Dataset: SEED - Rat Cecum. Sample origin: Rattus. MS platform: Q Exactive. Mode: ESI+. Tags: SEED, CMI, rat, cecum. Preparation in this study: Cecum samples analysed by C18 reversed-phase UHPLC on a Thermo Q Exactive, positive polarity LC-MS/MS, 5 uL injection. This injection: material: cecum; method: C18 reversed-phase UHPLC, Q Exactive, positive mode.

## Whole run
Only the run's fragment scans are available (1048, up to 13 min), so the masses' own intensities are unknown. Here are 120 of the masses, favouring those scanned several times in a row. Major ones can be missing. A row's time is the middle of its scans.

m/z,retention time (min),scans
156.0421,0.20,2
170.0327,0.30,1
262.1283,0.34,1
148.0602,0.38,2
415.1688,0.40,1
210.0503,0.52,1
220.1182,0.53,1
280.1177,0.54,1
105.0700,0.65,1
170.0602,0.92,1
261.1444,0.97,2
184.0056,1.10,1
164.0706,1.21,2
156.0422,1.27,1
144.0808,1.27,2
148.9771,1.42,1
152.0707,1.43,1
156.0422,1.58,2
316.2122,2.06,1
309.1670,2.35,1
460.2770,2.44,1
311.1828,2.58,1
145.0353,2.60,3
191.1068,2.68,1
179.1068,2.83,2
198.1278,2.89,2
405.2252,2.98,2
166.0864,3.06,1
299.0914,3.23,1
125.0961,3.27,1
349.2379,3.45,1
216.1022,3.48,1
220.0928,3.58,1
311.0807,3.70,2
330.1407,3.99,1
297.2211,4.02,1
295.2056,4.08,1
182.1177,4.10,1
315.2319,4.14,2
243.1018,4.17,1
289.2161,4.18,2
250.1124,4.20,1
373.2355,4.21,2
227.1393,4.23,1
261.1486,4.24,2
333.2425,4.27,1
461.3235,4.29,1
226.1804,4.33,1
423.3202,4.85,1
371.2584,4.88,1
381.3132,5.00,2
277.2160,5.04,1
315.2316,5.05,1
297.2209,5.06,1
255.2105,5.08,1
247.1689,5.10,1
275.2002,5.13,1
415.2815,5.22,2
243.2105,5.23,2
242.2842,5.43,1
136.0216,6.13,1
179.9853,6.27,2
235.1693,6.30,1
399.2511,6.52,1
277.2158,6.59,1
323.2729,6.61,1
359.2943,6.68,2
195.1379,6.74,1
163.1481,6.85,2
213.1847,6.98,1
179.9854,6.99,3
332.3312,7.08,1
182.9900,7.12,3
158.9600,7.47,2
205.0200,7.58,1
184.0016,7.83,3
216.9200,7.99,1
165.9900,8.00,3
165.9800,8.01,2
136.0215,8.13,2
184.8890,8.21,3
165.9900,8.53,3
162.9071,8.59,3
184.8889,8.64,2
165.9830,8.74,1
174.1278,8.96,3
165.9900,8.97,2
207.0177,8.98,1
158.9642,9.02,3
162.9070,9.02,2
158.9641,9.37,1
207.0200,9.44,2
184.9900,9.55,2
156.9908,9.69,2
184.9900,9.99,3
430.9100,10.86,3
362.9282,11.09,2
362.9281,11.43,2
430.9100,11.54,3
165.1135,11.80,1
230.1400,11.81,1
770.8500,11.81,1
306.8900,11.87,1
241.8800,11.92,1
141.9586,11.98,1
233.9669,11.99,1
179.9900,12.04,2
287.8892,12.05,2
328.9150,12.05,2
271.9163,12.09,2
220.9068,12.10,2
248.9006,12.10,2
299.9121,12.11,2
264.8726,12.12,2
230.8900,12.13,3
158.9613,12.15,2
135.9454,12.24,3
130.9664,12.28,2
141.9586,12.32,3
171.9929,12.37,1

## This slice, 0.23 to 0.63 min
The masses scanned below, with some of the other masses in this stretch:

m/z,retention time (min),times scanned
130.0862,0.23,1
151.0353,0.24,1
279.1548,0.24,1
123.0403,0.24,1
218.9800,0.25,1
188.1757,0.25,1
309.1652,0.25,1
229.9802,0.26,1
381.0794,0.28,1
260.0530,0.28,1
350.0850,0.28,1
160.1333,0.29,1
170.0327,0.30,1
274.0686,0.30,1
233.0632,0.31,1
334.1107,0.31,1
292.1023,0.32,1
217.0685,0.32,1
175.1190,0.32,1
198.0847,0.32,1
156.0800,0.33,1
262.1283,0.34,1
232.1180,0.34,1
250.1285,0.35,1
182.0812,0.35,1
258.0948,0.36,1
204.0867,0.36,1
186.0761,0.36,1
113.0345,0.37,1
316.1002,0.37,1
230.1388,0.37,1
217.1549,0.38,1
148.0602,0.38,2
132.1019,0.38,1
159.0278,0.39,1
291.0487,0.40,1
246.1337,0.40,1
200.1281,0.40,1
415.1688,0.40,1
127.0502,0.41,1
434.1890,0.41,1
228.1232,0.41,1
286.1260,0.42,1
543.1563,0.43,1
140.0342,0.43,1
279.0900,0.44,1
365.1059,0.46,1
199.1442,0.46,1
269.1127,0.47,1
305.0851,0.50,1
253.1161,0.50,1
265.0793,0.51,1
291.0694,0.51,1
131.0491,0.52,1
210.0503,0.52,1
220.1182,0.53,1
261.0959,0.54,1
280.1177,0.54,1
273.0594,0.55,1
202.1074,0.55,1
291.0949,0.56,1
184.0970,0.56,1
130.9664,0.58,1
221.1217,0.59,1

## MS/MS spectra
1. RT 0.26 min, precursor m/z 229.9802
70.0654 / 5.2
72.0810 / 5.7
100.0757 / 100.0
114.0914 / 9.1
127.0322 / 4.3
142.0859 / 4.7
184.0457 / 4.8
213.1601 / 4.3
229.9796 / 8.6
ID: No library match. Formula: undetermined.

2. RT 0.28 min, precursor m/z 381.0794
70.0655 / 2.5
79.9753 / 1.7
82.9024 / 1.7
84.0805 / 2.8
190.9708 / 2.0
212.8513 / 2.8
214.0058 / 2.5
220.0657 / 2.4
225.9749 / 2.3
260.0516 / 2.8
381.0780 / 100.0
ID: Likely inorganic or metal-containing ion. A better scan would help confirm this.

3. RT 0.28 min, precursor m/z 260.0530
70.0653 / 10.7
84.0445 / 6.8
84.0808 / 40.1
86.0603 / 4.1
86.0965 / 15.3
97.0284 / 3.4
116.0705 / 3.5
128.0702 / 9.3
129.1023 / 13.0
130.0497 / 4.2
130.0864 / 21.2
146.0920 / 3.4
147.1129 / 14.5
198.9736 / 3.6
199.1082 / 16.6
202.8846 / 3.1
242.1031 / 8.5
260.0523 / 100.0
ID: Ion formula probably C11H11NNaO5+. Another ion of the same compound would help confirm this.

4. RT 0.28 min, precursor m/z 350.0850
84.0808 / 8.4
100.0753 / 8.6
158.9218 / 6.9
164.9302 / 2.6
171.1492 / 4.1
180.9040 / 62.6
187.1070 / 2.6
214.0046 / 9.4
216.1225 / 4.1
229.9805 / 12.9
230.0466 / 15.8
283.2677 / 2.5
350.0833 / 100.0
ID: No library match. Formula: undetermined. Low-mass fragments fit 100.0753 C5H10NO+, 84.0808 C5H10N+.

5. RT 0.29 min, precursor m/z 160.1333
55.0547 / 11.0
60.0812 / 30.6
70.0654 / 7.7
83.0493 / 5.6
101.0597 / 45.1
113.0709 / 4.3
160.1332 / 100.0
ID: The ion is C8H18NO2+.
Assigned peaks: m/z 160.1332 C8H18NO2+ (precursor); m/z 101.0597 C5H9O2+ (C3H9N lost); m/z 83.0493 C5H7O+; m/z 70.0654 C4H8N+ (C4H10O2 lost); m/z 60.0812 C3H10N+; m/z 55.0547 C4H7+

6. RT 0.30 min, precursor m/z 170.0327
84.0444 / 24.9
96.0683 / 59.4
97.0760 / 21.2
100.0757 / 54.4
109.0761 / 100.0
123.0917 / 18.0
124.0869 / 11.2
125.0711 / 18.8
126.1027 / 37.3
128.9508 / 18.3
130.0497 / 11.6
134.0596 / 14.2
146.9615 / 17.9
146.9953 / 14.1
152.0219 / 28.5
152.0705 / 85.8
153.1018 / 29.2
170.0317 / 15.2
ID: Ion formula probably C4H9KN3O2+. Another ion of the same compound would help confirm this. Much of the strong signal is not assigned to this ion.

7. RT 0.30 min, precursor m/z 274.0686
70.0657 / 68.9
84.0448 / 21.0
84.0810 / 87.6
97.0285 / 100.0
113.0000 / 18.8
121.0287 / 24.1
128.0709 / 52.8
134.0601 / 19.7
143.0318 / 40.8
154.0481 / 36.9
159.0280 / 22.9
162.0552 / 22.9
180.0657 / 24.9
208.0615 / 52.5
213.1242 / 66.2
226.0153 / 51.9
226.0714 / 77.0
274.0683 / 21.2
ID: Ion formula probably C9H17KNO6+. Another ion of the same compound would help confirm this.
Assigned peaks: m/z 274.0683 C9H17KNO6+ (precursor); m/z 180.0657 C9H10NO3+; m/z 162.0552 C9H8NO2+; m/z 159.0280 C6H7O5+; m/z 134.0601 C8H8NO+; m/z 128.0709 C6H10NO2+; m/z 121.0287 C7H5O2+; m/z 113.0000 C3H6KO2+; m/z 97.0285 C5H5O2+; m/z 84.0810 C5H10N+; m/z 84.0448 C4H6NO+; m/z 70.0657 C4H8N+

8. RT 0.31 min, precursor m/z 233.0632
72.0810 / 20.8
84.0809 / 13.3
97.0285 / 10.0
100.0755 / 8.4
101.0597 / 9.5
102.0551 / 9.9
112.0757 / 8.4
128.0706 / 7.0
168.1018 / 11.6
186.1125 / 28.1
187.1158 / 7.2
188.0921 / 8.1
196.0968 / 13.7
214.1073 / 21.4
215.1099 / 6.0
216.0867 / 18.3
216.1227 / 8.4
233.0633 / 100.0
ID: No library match. Formula: undetermined. Low-mass fragments fit 128.0706 C6H10NO2+, 112.0757 C6H10NO+, 102.0551 C4H8NO2+, 101.0597 C5H9O2+, 97.0285 C5H5O2+.

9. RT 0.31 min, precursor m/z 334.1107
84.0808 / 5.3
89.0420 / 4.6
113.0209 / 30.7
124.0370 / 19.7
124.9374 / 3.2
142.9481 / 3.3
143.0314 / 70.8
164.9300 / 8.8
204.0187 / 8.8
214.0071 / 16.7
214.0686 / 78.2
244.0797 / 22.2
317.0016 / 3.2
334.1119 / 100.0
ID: C11H21NNaO9+; most likely C11H21NO9 as [M+Na]+. No structure assigned. Likely class: Organooxygen compounds.
Assigned peaks: m/z 334.1119 C11H21NNaO9+ (precursor); m/z 244.0797 C8H15NNaO6+ (C3H6O3 lost); m/z 214.0686 C7H13NNaO5+; m/z 143.0314 C4H8NaO4+; m/z 124.0370 C4H7NNaO2+; m/z 113.0209 C3H6NaO3+; m/z 84.0808 C5H10N+

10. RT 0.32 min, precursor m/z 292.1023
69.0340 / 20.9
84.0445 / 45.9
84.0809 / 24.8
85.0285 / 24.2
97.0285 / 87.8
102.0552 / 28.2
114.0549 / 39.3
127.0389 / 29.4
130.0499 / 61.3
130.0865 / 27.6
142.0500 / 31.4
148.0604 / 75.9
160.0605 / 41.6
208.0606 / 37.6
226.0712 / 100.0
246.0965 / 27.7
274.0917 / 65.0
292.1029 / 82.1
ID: The ion is C11H18NO8+. Likely class: Carboxylic acids and derivatives.
Assigned peaks: m/z 292.1029 C11H18NO8+ (precursor); m/z 274.0917 C11H16NO7+ (H2O lost); m/z 246.0965 C10H16NO6+ (CH2O2 lost); m/z 226.0712 C10H12NO5+; m/z 208.0606 C10H10NO4+; m/z 160.0605 C6H10NO4+; m/z 148.0604 C5H10NO4+; m/z 142.0500 C6H8NO3+; m/z 130.0865 C6H12NO2+; m/z 130.0499 C5H8NO3+; m/z 127.0389 C6H7O3+; m/z 114.0549 C5H8NO2+; m/z 102.0552 C4H8NO2+; m/z 97.0285 C5H5O2+; m/z 85.0285 C4H5O2+; m/z 84.0809 C5H10N+; m/z 84.0445 C4H6NO+; m/z 69.0340 C4H5O+

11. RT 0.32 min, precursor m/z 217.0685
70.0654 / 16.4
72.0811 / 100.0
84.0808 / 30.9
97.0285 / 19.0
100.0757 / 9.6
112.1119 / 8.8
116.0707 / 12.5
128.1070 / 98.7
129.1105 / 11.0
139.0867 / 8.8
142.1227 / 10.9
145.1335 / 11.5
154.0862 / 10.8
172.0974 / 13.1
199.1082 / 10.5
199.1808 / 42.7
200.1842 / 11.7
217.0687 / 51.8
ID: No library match. Formula: undetermined. Low-mass fragments fit 70.0654 C4H8N+. Possible markers: 70.0654 (proline immonium).

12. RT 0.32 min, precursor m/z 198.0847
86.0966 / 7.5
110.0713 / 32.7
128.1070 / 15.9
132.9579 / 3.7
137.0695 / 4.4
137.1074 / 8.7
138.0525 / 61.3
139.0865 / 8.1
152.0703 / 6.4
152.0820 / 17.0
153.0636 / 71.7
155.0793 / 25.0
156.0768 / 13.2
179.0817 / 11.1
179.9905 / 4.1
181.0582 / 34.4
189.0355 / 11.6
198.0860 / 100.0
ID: Likely Citrulline, NC(=O)NCCCC(N)C(=O)O (C6H13N3O3, [M+Na]+). Likely class: Carboxylic acids and derivatives.
Chance of each structure for C6H13N3O3 [M+Na]+: Citrulline, NC(=O)NCCCC(N)C(=O)O: 0.86; none of these: 0.14
Assigned peaks: m/z 198.0860 C6H13N3NaO3+ (precursor); m/z 181.0582 C6H10N2NaO3+ (NH3 lost); m/z 156.0768 C6H10N3O2+; m/z 155.0793 C5H12N2NaO2+ (HNCO lost); m/z 153.0636 C5H10N2NaO2+ (CH3NO lost); m/z 138.0525 C5H9NNaO2+ (CH4N2O lost); m/z 137.0695 C5H10N2NaO+ (CH3NO2 lost); m/z 110.0713 C5H8N3+; m/z 86.0966 C5H12N+

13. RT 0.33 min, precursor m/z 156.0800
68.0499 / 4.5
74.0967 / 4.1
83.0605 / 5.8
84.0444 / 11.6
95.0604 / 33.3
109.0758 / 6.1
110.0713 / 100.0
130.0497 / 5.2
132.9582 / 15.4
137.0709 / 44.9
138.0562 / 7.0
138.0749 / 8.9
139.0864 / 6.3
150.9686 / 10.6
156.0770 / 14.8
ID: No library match. Formula: undetermined.

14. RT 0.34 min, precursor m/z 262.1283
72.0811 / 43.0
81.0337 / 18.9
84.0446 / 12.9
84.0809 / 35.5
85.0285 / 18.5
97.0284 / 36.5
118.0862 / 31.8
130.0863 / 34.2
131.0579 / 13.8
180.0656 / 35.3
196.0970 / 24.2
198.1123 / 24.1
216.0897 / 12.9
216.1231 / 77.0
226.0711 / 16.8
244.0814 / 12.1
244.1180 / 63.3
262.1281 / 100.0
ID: The ion is C11H20NO6+. Likely class: Carboxylic acids and derivatives.
Chance of each structure for C11H21NO7 [M+H-H2O]+: N-(1-Deoxy-1-fructosyl)valine, CC(C)C(NCC1(O)OC(CO)C(O)C1O)C(=O)O: 0.15; CC(C)C(NCC(=O)C(O)C(O)C(O)CO)C(=O)O: 0.10; N-(1-deoxy-fructopyranos-1-yl)-valine betaine, CC(C)C(NCC1(O)OCC(O)C(O)C1O)C(=O)O: 0.04; none of these: 0.71
Assigned peaks: m/z 262.1281 C11H20NO6+ (precursor); m/z 244.1180 C11H18NO5+ (H2O lost); m/z 216.1231 C10H18NO4+ (CH2O2 lost); m/z 198.1123 C10H16NO3+ (CH2O2 + H2O lost); m/z 196.0970 C10H14NO3+; m/z 180.0656 C9H10NO3+; m/z 130.0863 C6H12NO2+; m/z 118.0862 C5H12NO2+; m/z 97.0284 C5H5O2+; m/z 85.0285 C4H5O2+; m/z 84.0809 C5H10N+; m/z 84.0446 C4H6NO+; m/z 81.0337 C5H5O+; m/z 72.0811 C4H10N+

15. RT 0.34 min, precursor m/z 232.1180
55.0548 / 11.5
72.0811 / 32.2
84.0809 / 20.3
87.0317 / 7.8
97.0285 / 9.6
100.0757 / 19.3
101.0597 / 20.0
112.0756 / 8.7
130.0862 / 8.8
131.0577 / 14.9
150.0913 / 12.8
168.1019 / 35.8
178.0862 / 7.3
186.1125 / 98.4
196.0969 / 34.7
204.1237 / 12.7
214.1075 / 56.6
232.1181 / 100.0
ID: The ion is C10H18NO5+. Likely class: Carboxylic acids and derivatives.
Assigned peaks: m/z 232.1181 C10H18NO5+ (precursor); m/z 214.1075 C10H16NO4+ (H2O lost); m/z 204.1237 C9H18NO4+ (CO lost); m/z 196.0969 C10H14NO3+ (2 H2O lost); m/z 186.1125 C9H16NO3+ (CH2O2 lost); m/z 178.0862 C10H12NO2+ (3 H2O lost); m/z 168.1019 C9H14NO2+ (CH2O2 + H2O lost); m/z 150.0913 C9H12NO+; m/z 130.0862 C6H12NO2+; m/z 112.0756 C6H10NO+; m/z 101.0597 C5H9O2+; m/z 100.0757 C5H10NO+; m/z 97.0285 C5H5O2+; m/z 84.0809 C5H10N+; m/z 72.0811 C4H10N+; m/z 55.0548 C4H7+

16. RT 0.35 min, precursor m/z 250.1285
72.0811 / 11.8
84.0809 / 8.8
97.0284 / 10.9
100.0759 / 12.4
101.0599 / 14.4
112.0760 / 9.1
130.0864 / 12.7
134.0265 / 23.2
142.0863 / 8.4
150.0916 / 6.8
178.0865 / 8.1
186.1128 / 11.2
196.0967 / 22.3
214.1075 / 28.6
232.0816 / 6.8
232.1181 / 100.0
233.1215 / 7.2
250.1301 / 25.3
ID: C10H20NO6+; most likely C10H19NO6 as [M+H]+. No structure assigned.
Chance of each structure for C10H19NO6 [M+H]+: CC(C)C(NCC(=O)C(O)C(O)CO)C(=O)O: 0.07; CC(C)C(NCC1(O)OCC(O)C1O)C(=O)O (in silico): 0.07; none of these: 0.86
Assigned peaks: m/z 250.1301 C10H20NO6+ (precursor); m/z 232.1181 C10H18NO5+ (H2O lost); m/z 214.1075 C10H16NO4+ (2 H2O lost); m/z 196.0967 C10H14NO3+ (3 H2O lost); m/z 186.1128 C9H16NO3+ (CH2O2 + H2O lost); m/z 178.0865 C10H12NO2+; m/z 150.0916 C9H12NO+; m/z 142.0863 C7H12NO2+; m/z 130.0864 C6H12NO2+; m/z 112.0760 C6H10NO+; m/z 101.0599 C5H9O2+; m/z 100.0759 C5H10NO+; m/z 97.0284 C5H5O2+; m/z 84.0809 C5H10N+; m/z 72.0811 C4H10N+

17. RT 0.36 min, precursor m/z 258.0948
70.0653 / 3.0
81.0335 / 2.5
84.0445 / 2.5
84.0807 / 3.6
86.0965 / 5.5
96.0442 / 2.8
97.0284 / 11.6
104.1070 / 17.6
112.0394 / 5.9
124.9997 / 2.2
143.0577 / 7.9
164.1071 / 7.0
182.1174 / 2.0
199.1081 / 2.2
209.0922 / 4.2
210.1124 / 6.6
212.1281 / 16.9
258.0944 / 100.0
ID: [M+Na]+ of C9H17NO6; probably Methyl 2-acetamido-2-deoxy-glucopyranoside, COC1OC(CO)C(O)C(O)C1NC(C)=O or a near isomer. Another ion of the same compound would help confirm this.
Assigned peaks: m/z 258.0944 C9H17NNaO6+ (precursor); m/z 112.0394 C5H6NO2+; m/z 104.1070 C5H14NO+; m/z 97.0284 C5H5O2+; m/z 96.0442 C5H6NO+; m/z 86.0965 C5H12N+; m/z 84.0807 C5H10N+; m/z 84.0445 C4H6NO+; m/z 81.0335 C5H5O+; m/z 70.0653 C4H8N+

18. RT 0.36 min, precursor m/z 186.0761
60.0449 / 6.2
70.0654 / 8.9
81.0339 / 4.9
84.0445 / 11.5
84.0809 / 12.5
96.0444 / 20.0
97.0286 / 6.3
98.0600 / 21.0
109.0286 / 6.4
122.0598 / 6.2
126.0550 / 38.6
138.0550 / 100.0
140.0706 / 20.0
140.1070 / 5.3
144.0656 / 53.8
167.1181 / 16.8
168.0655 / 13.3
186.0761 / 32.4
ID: The ion is C8H12NO4+.
Assigned peaks: m/z 186.0761 C8H12NO4+ (precursor); m/z 168.0655 C8H10NO3+ (H2O lost); m/z 144.0656 C6H10NO3+ (C2H2O lost); m/z 140.0706 C7H10NO2+ (CH2O2 lost); m/z 138.0550 C7H8NO2+ (CH4O2 lost); m/z 126.0550 C6H8NO2+ (C2H4O2 lost); m/z 122.0598 C7H8NO+ (CH2O2 + H2O lost); m/z 109.0286 C6H5O2+ (C2H7NO2 lost); m/z 98.0600 C5H8NO+ (C3H4O3 lost); m/z 97.0286 C5H5O2+ (C3H7NO2 lost); m/z 96.0444 C5H6NO+ (C3H6O3 lost); m/z 84.0809 C5H10N+; m/z 84.0445 C4H6NO+; m/z 81.0339 C5H5O+; m/z 70.0654 C4H8N+; m/z 60.0449 C2H6NO+

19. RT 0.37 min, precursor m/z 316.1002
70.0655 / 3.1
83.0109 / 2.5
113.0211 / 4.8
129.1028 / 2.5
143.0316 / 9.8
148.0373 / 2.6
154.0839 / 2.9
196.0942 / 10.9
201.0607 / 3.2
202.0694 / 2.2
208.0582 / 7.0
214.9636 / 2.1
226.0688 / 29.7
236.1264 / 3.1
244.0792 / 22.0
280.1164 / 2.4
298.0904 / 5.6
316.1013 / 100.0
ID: Formula C11H19NO8, ion [M+Na]+. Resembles N-Acetylmuramic Acid (CC(=O)NC1C(O)OC(CO)C(O)C1OC(C)C(=O)O) but not peak for peak; possibly an isomer.
Assigned peaks: m/z 316.1013 C11H19NNaO8+ (precursor); m/z 298.0904 C11H17NNaO7+ (H2O lost); m/z 244.0792 C8H15NNaO6+ (C3H4O2 lost); m/z 226.0688 C8H13NNaO5+ (C3H6O3 lost); m/z 208.0582 C8H11NNaO4+; m/z 148.0373 C6H7NNaO2+; m/z 143.0316 C4H8NaO4+; m/z 113.0211 C3H6NaO3+; m/z 83.0109 C2H4NaO2+

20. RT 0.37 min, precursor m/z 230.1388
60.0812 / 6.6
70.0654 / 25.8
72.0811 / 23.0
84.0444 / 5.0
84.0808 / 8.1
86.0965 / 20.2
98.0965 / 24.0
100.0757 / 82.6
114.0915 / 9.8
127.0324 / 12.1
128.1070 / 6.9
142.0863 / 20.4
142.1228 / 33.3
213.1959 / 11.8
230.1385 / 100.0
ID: The ion is C11H20NO4+.
Assigned peaks: m/z 230.1385 C11H20NO4+ (precursor); m/z 142.1228 C8H16NO+ (C3H4O3 lost); m/z 142.0863 C7H12NO2+ (C4H8O2 lost); m/z 128.1070 C7H14NO+; m/z 114.0915 C6H12NO+; m/z 100.0757 C5H10NO+; m/z 98.0965 C6H12N+; m/z 86.0965 C5H12N+; m/z 84.0808 C5H10N+; m/z 84.0444 C4H6NO+; m/z 72.0811 C4H10N+; m/z 70.0654 C4H8N+; m/z 60.0812 C3H10N+

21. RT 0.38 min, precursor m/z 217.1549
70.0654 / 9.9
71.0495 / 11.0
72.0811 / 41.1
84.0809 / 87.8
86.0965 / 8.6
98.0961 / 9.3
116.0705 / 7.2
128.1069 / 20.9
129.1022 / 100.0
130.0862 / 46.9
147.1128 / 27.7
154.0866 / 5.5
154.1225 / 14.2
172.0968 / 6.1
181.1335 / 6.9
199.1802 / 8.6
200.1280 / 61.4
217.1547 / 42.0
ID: Level 3: C10H20N2O3 | [M+H]+ | Lys-C4:0 or isomer | CCCC(=O)NC(CCCCN)C(=O)O Alternative with the same formula: C4:0 N-Acyl Lysine (CCCC(=O)NCCCCC(N)C(=O)O).
Assigned peaks: m/z 217.1547 C10H21N2O3+ (precursor); m/z 200.1280 C10H18NO3+ (NH3 lost); m/z 181.1335 C10H17N2O+ (2 H2O lost); m/z 154.1225 C9H16NO+ (CH5NO2 lost); m/z 147.1128 C6H15N2O2+ (C4H6O lost); m/z 130.0862 C6H12NO2+ (C4H9NO lost); m/z 129.1022 C6H13N2O+ (C4H8O2 lost); m/z 116.0705 C5H10NO2+; m/z 86.0965 C5H12N+; m/z 84.0809 C5H10N+; m/z 72.0811 C4H10N+; m/z 71.0495 C4H7O+; m/z 70.0654 C4H8N+

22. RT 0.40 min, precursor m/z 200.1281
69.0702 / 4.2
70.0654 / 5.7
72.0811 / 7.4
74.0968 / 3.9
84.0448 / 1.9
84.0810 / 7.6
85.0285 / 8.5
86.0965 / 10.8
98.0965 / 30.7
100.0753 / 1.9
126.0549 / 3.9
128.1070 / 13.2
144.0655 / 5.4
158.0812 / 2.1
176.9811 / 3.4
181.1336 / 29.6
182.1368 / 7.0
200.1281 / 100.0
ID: Comes out with scan 21, and the two masses fit one molecule, C10H20N2O3, as [M+H]+ there and [M+H-NH3]+ here. The ion is then C10H18NO3+.
Chance of each structure for C10H19NO4 [M+H-H2O]+: 2-(hydroxymethyl)-5-piperidin-1-yloxolane-3,4-diol, OCC1OC(N2CCCCC2)C(O)C1O: 0.11; none of these: 0.89
Assigned peaks: m/z 200.1281 C10H18NO3+ (precursor); m/z 158.0812 C7H12NO3+ (C3H6 lost); m/z 144.0655 C6H10NO3+ (C4H8 lost); m/z 128.1070 C7H14NO+ (C3H4O2 lost); m/z 126.0549 C6H8NO2+ (C4H10O lost); m/z 100.0753 C5H10NO+; m/z 98.0965 C6H12N+; m/z 86.0965 C5H12N+; m/z 85.0285 C4H5O2+; m/z 84.0810 C5H10N+; m/z 84.0448 C4H6NO+; m/z 74.0968 C4H12N+; m/z 72.0811 C4H10N+; m/z 70.0654 C4H8N+; m/z 69.0702 C5H9+

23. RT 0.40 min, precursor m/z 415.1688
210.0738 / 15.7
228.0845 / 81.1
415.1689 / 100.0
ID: C16H28N2NaO9+; most likely C16H28N2O9 as [M+Na]+. No structure assigned. Likely class: Organooxygen compounds. A better scan would help confirm this.
Chance of each structure for C16H28N2O9 [M+Na]+: alpha-FucpNAc-(1->3)-FucpNAc, CC(=O)NC1C(OC2C(O)C(C)OC(O)C2NC(C)=O)OC(C)C(O)C1O: 0.21; CC(=O)NC1C(C)OC(OC2C(O)C(O)OC(C)C2NC(C)=O)C(O)C1O: 0.06; CC(=O)NC1CC(O)C(CO)OC1OC1C(CO)OCC(NC(C)=O)C1O: 0.03; none of these: 0.70
Assigned peaks: m/z 415.1689 C16H28N2NaO9+ (precursor); m/z 228.0845 C8H15NNaO5+; m/z 210.0738 C8H13NNaO4+

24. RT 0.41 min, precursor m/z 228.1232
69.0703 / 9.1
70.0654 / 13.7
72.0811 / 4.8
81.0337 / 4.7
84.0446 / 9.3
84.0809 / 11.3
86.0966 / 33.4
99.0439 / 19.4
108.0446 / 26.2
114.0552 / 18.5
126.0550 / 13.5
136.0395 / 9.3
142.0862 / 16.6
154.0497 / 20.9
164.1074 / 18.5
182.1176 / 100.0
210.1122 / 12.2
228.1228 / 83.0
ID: The ion is C11H18NO4+. Likely class: Carboxylic acids and derivatives.
Assigned peaks: m/z 228.1228 C11H18NO4+ (precursor); m/z 210.1122 C11H16NO3+ (H2O lost); m/z 182.1176 C10H16NO2+ (CH2O2 lost); m/z 164.1074 C10H14NO+ (CH2O2 + H2O lost); m/z 154.0497 C7H8NO3+ (C4H10O lost); m/z 142.0862 C7H12NO2+ (C4H6O2 lost); m/z 126.0550 C6H8NO2+; m/z 114.0552 C5H8NO2+; m/z 108.0446 C6H6NO+; m/z 99.0439 C5H7O2+; m/z 86.0966 C5H12N+; m/z 84.0809 C5H10N+; m/z 84.0446 C4H6NO+; m/z 81.0337 C5H5O+; m/z 72.0811 C4H10N+; m/z 70.0654 C4H8N+; m/z 69.0703 C5H9+

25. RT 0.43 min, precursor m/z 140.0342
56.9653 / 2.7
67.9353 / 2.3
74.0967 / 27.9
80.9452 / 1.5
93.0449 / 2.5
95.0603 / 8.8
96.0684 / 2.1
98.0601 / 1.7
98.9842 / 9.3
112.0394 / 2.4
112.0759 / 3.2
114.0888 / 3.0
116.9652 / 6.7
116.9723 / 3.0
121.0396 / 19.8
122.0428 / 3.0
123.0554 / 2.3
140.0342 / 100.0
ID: Ion formula probably C6H6NO3+.

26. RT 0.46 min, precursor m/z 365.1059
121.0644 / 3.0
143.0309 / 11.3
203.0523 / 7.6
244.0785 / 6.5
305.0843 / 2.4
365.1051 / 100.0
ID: The ion is C12H22NaO11+.
Chance of each structure for C12H22O11 [M+Na]+: Kojibiose, O=CC(OC1OC(CO)C(O)C(O)C1O)C(O)C(O)C(O)CO: 0.18; O=CC(OC1OC(C(O)CO)C(O)C1O)C(O)C(O)C(O)CO: 0.13; beta-Galf-(1->5)-Galf, OCC(O)C1OC(OC(CO)C2OC(O)C(O)C2O)C(O)C1O: 0.04; none of these: 0.65
Assigned peaks: m/z 365.1051 C12H22NaO11+ (precursor); m/z 305.0843 C10H18NaO9+ (C2H4O2 lost); m/z 203.0523 C6H12NaO6+; m/z 143.0309 C4H8NaO4+; m/z 121.0644 C8H9O+

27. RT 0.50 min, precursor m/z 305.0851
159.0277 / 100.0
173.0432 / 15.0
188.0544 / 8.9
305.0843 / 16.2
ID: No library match. Formula: undetermined. Losses from the precursor: C5H8O4 to 173.0432, C6H10O4 to 159.0277.

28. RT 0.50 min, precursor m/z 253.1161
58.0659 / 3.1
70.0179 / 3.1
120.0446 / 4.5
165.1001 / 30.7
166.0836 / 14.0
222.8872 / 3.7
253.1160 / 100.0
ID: The ion is C10H18N2NaO4+.
Assigned peaks: m/z 253.1160 C10H18N2NaO4+ (precursor); m/z 166.0836 C7H13NNaO2+ (C3H5NO2 lost); m/z 165.1001 C7H14N2NaO+ (C3H4O3 lost); m/z 120.0446 C7H6NO+; m/z 58.0659 C3H8N+

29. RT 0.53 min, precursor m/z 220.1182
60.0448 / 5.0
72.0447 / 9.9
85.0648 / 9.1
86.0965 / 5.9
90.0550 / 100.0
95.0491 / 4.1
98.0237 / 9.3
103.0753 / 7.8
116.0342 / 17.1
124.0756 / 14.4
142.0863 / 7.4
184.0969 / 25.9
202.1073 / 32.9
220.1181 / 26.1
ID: pantothenic acid, C9H17NO5, [M+H]+, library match (level 2). SMILES C(CC(=O)O)NC(=O)C(O)C(C)(C)CO. Class: Organic oxygen compounds / Organooxygen compounds.
Assigned peaks: m/z 220.1181 C9H18NO5+ (precursor); m/z 202.1073 C9H16NO4+ (H2O lost); m/z 184.0969 C9H14NO3+ (2 H2O lost); m/z 142.0863 C7H12NO2+ (C2H6O3 lost); m/z 124.0756 C7H10NO+; m/z 116.0342 C4H6NO3+; m/z 103.0753 C5H11O2+; m/z 98.0237 C4H4NO2+; m/z 95.0491 C6H7O+; m/z 90.0550 C3H8NO2+; m/z 86.0965 C5H12N+; m/z 85.0648 C5H9O+; m/z 72.0447 C3H6NO+

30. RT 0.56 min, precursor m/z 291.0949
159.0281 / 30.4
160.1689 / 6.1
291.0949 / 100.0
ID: C12H16N2NaO5+; most likely C12H16N2O5 as [M+Na]+. No structure assigned. Another ion of the same compound would help confirm this.
Assigned peaks: m/z 291.0949 C12H16N2NaO5+ (precursor); m/z 159.0281 C6H7O5+

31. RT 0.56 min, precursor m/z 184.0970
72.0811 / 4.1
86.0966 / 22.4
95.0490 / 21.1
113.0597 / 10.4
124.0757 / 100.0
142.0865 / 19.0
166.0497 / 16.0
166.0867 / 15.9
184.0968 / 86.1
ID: Comes out with scan 29, and the two masses fit one molecule, C9H17NO5, as [M+H]+ there and [M+H-2H2O]+ here. The ion is then C9H14NO3+.
Assigned peaks: m/z 184.0968 C9H14NO3+ (precursor); m/z 166.0867 C9H12NO2+ (H2O lost); m/z 142.0865 C7H12NO2+ (C2H2O lost); m/z 124.0757 C7H10NO+ (C2H4O2 lost); m/z 113.0597 C6H9O2+ (C3H5NO lost); m/z 95.0490 C6H7O+ (C3H7NO2 lost); m/z 86.0966 C5H12N+ (C4H2O3 lost); m/z 72.0811 C4H10N+

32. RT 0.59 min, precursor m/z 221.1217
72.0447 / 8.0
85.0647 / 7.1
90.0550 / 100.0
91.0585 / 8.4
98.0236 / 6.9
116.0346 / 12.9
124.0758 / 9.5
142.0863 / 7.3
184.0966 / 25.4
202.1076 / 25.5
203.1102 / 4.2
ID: Likely pantothenic acid, CC(C)(CO)C(O)C(=O)NCCC(=O)O (C9H17NO5, [M+H]+). What was isolated is the M+1 isotope of that ion.

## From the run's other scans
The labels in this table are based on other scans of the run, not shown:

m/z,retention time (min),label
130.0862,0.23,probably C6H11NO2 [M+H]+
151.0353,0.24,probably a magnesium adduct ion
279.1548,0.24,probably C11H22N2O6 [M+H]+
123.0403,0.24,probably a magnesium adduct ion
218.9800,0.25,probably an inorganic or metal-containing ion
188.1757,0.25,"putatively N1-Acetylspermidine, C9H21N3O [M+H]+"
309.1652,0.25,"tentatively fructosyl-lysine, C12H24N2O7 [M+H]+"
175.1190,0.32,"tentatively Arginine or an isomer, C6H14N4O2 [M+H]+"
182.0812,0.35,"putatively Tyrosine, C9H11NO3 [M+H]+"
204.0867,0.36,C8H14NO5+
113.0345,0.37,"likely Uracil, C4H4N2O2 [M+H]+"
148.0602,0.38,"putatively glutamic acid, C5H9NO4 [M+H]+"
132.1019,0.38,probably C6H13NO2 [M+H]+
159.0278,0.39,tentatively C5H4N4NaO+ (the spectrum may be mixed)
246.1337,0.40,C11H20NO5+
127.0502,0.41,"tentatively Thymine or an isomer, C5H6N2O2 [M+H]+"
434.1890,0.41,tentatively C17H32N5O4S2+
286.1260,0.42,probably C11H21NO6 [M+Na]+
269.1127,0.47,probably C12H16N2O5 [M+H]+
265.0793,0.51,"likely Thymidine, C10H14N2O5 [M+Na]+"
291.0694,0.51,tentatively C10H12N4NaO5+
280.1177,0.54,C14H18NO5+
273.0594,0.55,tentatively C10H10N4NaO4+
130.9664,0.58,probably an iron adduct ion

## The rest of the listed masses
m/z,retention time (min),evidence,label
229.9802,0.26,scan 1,unassigned
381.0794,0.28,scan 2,probably an inorganic or metal-containing ion
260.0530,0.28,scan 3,tentatively C11H11NNaO5+
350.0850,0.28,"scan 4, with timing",probably [M+K]+ of the molecule that gives 334.1107 (C11H21NO9)
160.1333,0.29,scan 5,C8H18NO2+
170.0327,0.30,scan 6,tentatively C4H9KN3O2+ (the spectrum may be mixed)
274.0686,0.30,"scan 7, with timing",probably [M+K]+ of the molecule that gives 258.0948 (likely Methyl 2-acetamido-2-deoxy-glucopyranoside or an isomer)
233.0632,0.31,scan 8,unassigned
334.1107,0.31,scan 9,probably C11H21NO9 [M+Na]+
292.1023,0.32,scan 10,C11H18NO8+
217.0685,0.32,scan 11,unassigned
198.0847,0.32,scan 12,"likely Citrulline, C6H13N3O3 [M+Na]+"
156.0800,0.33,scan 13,unassigned
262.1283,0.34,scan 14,C11H20NO6+
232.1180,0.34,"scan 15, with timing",probably [M+H-H2O]+ of the molecule that gives 250.1285 (C10H19NO6)
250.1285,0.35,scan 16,probably C10H19NO6 [M+H]+
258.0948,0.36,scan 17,"likely Methyl 2-acetamido-2-deoxy-glucopyranoside or an isomer, C9H17NO6 [M+Na]+"
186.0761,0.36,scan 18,C8H12NO4+
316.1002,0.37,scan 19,"tentatively N-Acetylmuramic Acid or an isomer, C11H19NO8 [M+Na]+"
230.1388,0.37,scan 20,C11H20NO4+
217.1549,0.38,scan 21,"tentatively Lys-C4:0 or an isomer, C10H20N2O3 [M+H]+"
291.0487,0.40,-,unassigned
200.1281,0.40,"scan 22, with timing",probably [M+H-NH3]+ of the molecule that gives 217.1549 (tentatively Lys-C4:0 or an isomer)
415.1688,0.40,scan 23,probably C16H28N2O9 [M+Na]+
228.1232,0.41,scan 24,C11H18NO4+
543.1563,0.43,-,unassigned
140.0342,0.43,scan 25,tentatively C6H6NO3+
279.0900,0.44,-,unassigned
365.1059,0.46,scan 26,C12H22NaO11+
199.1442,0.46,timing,probably [M+H-H2O]+ of the molecule that gives 217.1549 (tentatively Lys-C4:0 or an isomer)
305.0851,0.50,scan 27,unassigned
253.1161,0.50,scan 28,C10H18N2NaO4+
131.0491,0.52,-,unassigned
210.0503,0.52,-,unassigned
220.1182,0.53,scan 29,"putatively pantothenic acid, C9H17NO5 [M+H]+"
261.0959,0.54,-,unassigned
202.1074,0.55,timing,probably [M+H-H2O]+ of the molecule that gives 220.1182 (putatively pantothenic acid)
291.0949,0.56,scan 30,probably C12H16N2O5 [M+Na]+
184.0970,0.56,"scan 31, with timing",probably [M+H-2H2O]+ of the molecule that gives 220.1182 (putatively pantothenic acid)
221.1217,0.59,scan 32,perhaps an isotope peak of C9H18NO5+

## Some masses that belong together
- At 0.31 min, 2 masses probably come from one molecule, C11H21NO9: 334.1107 [M+Na]+ and 350.0850 [M+K]+.
- At 0.35 min, 2 masses probably come from one molecule, C10H19NO6: 250.1285 [M+H]+ and 232.1180 [M+H-H2O]+.
- At 0.36 min, 2 masses probably come from one molecule, likely Methyl 2-acetamido-2-deoxy-glucopyranoside or an isomer (C9H17NO6): 258.0948 [M+Na]+ and 274.0686 [M+K]+.
- At 0.38 min, 3 masses probably come from one molecule, tentatively Lys-C4:0 or an isomer (C10H20N2O3): 217.1549 [M+H]+, 199.1442 [M+H-H2O]+ and 200.1281 [M+H-NH3]+.
- At 0.53 min, 3 masses probably come from one molecule, putatively pantothenic acid (C9H17NO5): 220.1182 [M+H]+, 202.1074 [M+H-H2O]+ and 184.0970 [M+H-2H2O]+.